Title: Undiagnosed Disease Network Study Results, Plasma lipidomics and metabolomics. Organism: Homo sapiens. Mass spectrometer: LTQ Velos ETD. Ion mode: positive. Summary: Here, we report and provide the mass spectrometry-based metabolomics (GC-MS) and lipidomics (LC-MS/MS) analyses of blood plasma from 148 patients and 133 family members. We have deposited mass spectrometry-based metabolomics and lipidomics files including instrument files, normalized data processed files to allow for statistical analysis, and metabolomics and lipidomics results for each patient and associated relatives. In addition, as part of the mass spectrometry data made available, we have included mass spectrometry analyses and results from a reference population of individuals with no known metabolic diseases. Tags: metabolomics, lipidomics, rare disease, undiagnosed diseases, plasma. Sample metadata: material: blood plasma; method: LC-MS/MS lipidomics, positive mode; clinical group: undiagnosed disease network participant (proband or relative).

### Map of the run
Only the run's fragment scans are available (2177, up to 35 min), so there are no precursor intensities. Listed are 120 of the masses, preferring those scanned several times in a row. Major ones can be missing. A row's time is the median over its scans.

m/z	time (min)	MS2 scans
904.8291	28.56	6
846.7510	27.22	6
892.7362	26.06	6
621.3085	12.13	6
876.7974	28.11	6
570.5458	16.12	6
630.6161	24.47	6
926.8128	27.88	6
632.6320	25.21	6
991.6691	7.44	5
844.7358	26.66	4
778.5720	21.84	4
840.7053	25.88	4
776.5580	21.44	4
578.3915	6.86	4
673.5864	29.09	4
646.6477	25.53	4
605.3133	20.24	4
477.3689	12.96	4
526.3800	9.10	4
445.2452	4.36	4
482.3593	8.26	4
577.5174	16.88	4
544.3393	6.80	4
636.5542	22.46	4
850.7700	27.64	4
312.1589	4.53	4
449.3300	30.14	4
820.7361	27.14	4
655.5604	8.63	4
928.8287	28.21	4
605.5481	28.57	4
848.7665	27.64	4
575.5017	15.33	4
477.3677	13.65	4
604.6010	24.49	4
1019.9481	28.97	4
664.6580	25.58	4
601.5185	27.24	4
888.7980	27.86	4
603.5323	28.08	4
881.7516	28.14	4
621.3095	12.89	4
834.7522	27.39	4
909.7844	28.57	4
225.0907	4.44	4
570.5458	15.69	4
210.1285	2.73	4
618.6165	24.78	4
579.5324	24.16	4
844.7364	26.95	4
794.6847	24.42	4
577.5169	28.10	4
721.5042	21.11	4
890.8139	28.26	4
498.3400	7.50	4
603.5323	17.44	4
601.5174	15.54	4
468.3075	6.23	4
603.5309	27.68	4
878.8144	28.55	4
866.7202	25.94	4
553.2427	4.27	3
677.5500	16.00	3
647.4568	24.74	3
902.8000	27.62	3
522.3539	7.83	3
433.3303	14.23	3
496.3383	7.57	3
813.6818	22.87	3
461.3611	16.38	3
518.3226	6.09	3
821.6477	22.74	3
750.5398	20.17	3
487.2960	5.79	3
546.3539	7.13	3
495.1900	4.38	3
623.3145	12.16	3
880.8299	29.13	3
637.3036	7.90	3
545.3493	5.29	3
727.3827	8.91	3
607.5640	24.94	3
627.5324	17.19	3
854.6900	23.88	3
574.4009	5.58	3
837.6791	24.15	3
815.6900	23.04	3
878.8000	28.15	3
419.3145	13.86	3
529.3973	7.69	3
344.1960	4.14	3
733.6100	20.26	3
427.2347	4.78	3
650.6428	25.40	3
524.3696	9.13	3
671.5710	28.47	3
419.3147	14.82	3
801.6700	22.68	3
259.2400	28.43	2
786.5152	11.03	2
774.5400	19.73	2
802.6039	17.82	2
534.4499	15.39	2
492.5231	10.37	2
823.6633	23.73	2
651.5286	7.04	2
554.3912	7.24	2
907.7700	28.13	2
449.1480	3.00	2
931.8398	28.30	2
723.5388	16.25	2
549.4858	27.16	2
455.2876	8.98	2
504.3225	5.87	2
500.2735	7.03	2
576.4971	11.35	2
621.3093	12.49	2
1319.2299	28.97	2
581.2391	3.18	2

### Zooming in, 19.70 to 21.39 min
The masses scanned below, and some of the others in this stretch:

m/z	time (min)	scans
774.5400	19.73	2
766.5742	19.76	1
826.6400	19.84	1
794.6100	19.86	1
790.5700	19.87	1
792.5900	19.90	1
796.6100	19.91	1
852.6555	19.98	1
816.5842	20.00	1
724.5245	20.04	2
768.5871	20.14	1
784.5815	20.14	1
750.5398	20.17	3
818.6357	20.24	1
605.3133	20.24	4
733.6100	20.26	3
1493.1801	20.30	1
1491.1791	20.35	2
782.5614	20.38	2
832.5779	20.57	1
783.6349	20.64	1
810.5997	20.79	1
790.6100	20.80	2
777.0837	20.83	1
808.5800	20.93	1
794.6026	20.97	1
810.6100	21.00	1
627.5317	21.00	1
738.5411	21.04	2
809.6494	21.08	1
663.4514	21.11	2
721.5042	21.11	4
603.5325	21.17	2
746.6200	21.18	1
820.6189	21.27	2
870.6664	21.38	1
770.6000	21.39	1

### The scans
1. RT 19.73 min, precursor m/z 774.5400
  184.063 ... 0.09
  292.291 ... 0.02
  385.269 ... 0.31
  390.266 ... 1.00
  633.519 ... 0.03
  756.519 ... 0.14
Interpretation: Best ion formula, uncertain: C45H77NO7P+.

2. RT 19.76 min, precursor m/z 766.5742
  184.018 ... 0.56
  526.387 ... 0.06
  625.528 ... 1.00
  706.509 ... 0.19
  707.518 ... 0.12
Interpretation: Best ion formula, uncertain: C44H81NO7P+. This scan alone may not settle the call.
Peak formulas, by exact mass:
625.528: C38H74O4P+
526.387: C26H57NO7P+

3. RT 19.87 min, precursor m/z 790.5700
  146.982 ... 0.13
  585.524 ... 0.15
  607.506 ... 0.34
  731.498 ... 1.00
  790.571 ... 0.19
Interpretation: Ion C44H82NNaO7P+, likely [M+Na]+ of C44H82NO7P; structure open.
Peak formulas, by exact mass:
790.571: C44H82NNaO7P+ (precursor)
731.498: C41H73NaO7P+ (loss of C3H9N)
585.524: C39H69O3+
146.982: C2H5NaO4P+

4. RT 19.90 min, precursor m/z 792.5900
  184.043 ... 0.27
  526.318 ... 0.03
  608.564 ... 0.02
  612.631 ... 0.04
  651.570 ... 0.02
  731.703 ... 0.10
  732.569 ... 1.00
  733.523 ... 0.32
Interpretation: Best ion formula, uncertain: C46H83NO7P+. This scan alone may not settle the call.
Peak formulas, by exact mass:
732.569: C44H79NO5P+ (loss of C2H4O2)

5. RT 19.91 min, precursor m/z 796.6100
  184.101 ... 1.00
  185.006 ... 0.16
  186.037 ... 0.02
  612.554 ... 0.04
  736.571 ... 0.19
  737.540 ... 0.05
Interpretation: Best ion formula, uncertain: C46H85NO7P+. What was isolated is the M+2 isotope of that ion.

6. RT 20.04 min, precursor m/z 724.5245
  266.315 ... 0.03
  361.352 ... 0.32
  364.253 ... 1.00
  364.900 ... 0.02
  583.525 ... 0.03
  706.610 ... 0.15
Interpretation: Best ion formula, uncertain: C41H75NO7P+.

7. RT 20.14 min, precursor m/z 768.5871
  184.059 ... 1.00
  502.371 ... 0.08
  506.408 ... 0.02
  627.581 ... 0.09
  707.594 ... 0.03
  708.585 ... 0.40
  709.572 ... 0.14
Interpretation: Best ion formula, uncertain: C44H83NO7P+. This scan alone may not settle the call.

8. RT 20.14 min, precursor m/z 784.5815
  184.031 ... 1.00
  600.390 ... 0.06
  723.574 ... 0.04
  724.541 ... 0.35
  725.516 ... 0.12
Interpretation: Tentatively the lipid PC 36:3 (C44H82NO8P, [M+H]+). This scan alone may not settle the call.
Peak formulas, by exact mass:
724.541: C42H77O7P+•

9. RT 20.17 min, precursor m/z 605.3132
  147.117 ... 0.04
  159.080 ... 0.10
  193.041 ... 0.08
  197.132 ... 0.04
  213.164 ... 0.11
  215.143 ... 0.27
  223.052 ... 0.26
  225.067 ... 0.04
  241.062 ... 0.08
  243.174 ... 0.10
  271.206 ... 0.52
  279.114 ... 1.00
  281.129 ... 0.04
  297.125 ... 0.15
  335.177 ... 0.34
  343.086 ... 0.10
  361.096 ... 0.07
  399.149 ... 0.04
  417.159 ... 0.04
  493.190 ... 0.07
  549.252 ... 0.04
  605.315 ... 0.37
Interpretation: Level 2: Bis (2,4-di-tert-butylphenyl) pentaerythritol diphosphite | C33H50O6P2 | [M+H]+ | CC(C)(C)c1ccc(OP2OCC3(CO2)COP(Oc2ccc(C(C)(C)C)cc2C(C)(C)C)OC3)c(C(C)(C)C)c1.
Peak formulas, by exact mass:
605.315: C33H51O6P2+ (precursor)
335.177: C19H28O3P+
279.114: C15H20O3P+
271.206: C19H27O+
243.174: C17H23O+
223.052: C11H12O3P+
215.143: C15H19O+
213.164: C16H21+
159.080: C11H11O+

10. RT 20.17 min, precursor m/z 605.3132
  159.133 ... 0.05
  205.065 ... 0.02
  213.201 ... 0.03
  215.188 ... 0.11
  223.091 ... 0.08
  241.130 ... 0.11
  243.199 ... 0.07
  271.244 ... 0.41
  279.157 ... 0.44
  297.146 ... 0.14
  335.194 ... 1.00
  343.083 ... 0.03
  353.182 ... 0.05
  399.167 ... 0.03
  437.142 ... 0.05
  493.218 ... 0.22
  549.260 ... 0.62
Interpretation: Ion formula C33H51O6P2+; adduct and structure open. This scan alone may not settle the call.

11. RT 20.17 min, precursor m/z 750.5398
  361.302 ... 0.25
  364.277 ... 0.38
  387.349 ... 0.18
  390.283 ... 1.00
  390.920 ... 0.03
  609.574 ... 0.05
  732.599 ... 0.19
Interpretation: Best ion formula, uncertain: C43H77NO7P+.

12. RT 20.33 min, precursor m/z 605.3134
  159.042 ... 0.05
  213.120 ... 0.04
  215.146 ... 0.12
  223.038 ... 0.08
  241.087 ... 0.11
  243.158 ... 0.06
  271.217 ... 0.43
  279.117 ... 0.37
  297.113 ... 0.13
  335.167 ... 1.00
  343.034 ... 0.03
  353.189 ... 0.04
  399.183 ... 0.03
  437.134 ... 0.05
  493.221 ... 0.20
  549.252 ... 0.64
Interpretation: Likely Bis (2,4-di-tert-butylphenyl) pentaerythritol diphosphite, CC(C)(C)c1ccc(OP2OCC3(CO2)COP(Oc2ccc(C(C)(C)C)cc2C(C)(C)C)OC3)c(C(C)(C)C)c1 (C33H50O6P2, [M+H]+). This scan alone may not settle the call.
Ranked candidates for C33H50O6P2 [M+H]+:
0.73 Bis (2,4-di-tert-butylphenyl) pentaerythritol diphosphite, CC(C)(C)c1ccc(OP2OCC3(CO2)COP(Oc2ccc(C(C)(C)C)cc2C(C)(C)C)OC3)c(C(C)(C)C)c1
0.27 none of these
Peak formulas, by exact mass:
549.252: C29H43O6P2+ (loss of C4H8)
279.117: C22H15+
241.087: C15H13O3+

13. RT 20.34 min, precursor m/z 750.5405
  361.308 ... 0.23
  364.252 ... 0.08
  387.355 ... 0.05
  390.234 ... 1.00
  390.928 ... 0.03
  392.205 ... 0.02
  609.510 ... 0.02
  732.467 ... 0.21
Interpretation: Probably PE 38:4, C43H78NO8P, as [M+H-H2O]+.
Peak formulas, by exact mass:
361.308: C24H41O2+

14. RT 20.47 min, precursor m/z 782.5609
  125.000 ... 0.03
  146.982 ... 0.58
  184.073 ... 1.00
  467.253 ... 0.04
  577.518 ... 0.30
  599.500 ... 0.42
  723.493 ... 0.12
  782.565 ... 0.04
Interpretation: Ion formula C42H82NNaO8P+; adduct and structure open.
Peak formulas, by exact mass:
782.565: C42H82NNaO8P+ (precursor)
723.493: C39H73NaO8P+ (loss of C3H9N)
146.982: C2H5NaO4P+

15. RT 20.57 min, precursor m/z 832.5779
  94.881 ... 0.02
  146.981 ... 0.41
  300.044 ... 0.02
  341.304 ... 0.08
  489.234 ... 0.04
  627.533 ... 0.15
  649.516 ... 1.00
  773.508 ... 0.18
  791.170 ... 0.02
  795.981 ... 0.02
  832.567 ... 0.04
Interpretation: Tentatively the lipid PC 38:4 (C46H84NO8P, [M+Na]+).
Peak formulas, by exact mass:
773.508: C43H75NaO8P+ (loss of C3H9N)
341.304: C21H41O3+
146.981: C2H5NaO4P+

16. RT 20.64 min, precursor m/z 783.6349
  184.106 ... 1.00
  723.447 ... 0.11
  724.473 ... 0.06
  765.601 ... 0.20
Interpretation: Best ion formula, uncertain: C45H88N2O6P+. This scan alone may not settle the call. Some main peaks are unassigned, so the spectrum may be mixed.

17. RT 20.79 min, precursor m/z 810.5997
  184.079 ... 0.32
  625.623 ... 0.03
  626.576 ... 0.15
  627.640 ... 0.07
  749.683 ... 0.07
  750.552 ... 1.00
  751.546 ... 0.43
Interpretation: Probably PC 38:4, C46H84NO8P, as [M+H]+.
Peak formulas, by exact mass:
750.552: C44H79O7P+•
627.640: C44H83O+

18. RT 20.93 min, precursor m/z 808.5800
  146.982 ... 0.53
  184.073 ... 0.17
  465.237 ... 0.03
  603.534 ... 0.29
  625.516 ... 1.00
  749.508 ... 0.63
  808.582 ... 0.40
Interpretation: Best ion formula, uncertain: C44H84NNaO8P+. Class: Glycerophospholipids.
Peak formulas, by exact mass:
808.582: C44H84NNaO8P+ (precursor)
749.508: C41H75NaO8P+ (loss of C3H9N)
603.534: C39H71O4+
146.982: C2H5NaO4P+

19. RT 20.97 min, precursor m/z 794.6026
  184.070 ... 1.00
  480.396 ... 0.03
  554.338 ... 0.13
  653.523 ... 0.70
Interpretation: Best ion formula, uncertain: C46H85NO7P+.

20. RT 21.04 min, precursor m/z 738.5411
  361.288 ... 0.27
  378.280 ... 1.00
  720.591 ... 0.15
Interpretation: Ion formula C42H77NO7P+; adduct and structure open. This scan alone may not settle the call.

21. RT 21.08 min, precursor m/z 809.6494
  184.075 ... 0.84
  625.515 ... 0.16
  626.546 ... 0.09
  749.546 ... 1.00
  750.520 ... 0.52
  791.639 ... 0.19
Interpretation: Best ion formula, uncertain: C47H90N2O6P+. Some main peaks are unassigned, so the spectrum may be mixed.

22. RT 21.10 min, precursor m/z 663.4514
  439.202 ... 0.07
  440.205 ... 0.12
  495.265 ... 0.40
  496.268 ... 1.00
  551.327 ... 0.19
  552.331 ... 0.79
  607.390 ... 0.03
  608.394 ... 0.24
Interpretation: Likely Tris(2,4-di-tert-butylphenyl)phosphate, CC(C)(C)c1ccc(OP(=O)(Oc2ccc(C(C)(C)C)cc2C(C)(C)C)Oc2ccc(C(C)(C)C)cc2C(C)(C)C)c(C(C)(C)C)c1 (C42H63O4P, [M+H]+).

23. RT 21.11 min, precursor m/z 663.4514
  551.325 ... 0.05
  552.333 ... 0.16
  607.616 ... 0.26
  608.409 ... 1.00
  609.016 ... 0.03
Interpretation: Ion formula C42H64O4P+; adduct and structure open. This scan alone may not settle the call.

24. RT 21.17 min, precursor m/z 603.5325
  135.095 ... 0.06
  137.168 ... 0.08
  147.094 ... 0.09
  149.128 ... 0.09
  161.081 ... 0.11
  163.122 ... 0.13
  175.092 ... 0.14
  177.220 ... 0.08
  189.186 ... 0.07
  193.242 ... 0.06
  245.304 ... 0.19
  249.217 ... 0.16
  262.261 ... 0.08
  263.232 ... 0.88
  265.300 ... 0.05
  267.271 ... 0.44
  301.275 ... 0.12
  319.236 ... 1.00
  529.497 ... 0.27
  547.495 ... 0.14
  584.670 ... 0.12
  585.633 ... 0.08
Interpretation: Best ion formula, uncertain: C39H71O4+.

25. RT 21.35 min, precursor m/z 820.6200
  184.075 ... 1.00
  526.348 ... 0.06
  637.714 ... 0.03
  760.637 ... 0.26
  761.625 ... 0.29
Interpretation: Ion C48H87NO7P+, likely [M+H]+ of C48H86NO7P; structure open.

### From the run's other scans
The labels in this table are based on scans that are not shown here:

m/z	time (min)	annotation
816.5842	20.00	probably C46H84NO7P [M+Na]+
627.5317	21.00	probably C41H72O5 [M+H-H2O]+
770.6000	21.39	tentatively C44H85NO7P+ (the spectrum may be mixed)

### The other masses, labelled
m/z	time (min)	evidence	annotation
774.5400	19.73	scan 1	tentatively C45H77NO7P+
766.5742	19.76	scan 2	tentatively C44H81NO7P+
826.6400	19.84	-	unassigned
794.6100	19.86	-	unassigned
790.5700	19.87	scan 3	probably C44H82NO7P [M+Na]+
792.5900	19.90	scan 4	tentatively C46H83NO7P+
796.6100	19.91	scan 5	perhaps an isotope peak of C46H85NO7P+
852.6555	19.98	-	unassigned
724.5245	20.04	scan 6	tentatively C41H75NO7P+
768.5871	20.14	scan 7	tentatively C44H83NO7P+
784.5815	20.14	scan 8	tentatively PC 36:3, C44H82NO8P [M+H]+
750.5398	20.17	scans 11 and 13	likely PE 38:4, C43H78NO8P [M+H-H2O]+
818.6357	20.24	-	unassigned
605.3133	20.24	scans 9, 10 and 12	putatively Bis (2,4-di-tert-butylphenyl) pentaerythritol diphosphite, C33H50O6P2 [M+H]+, usually a lab contaminant
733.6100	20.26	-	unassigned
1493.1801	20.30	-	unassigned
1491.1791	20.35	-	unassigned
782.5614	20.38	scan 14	C42H82NNaO8P+
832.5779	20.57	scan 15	tentatively PC 38:4, C46H84NO8P [M+Na]+
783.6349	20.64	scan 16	tentatively C45H88N2O6P+ (the spectrum may be mixed)
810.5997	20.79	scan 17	likely PC 38:4, C46H84NO8P [M+H]+
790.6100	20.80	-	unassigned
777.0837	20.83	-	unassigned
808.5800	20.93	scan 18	tentatively C44H84NNaO8P+
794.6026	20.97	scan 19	tentatively C46H85NO7P+
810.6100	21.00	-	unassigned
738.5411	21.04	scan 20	probably C42H77NO7P+
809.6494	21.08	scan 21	tentatively C47H90N2O6P+ (the spectrum may be mixed)
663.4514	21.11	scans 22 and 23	likely Tris(2,4-di-tert-butylphenyl)phosphate, C42H63O4P [M+H]+, usually a lab contaminant
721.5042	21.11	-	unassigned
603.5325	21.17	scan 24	tentatively C39H71O4+
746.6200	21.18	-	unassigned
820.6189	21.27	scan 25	probably C48H86NO7P [M+H]+
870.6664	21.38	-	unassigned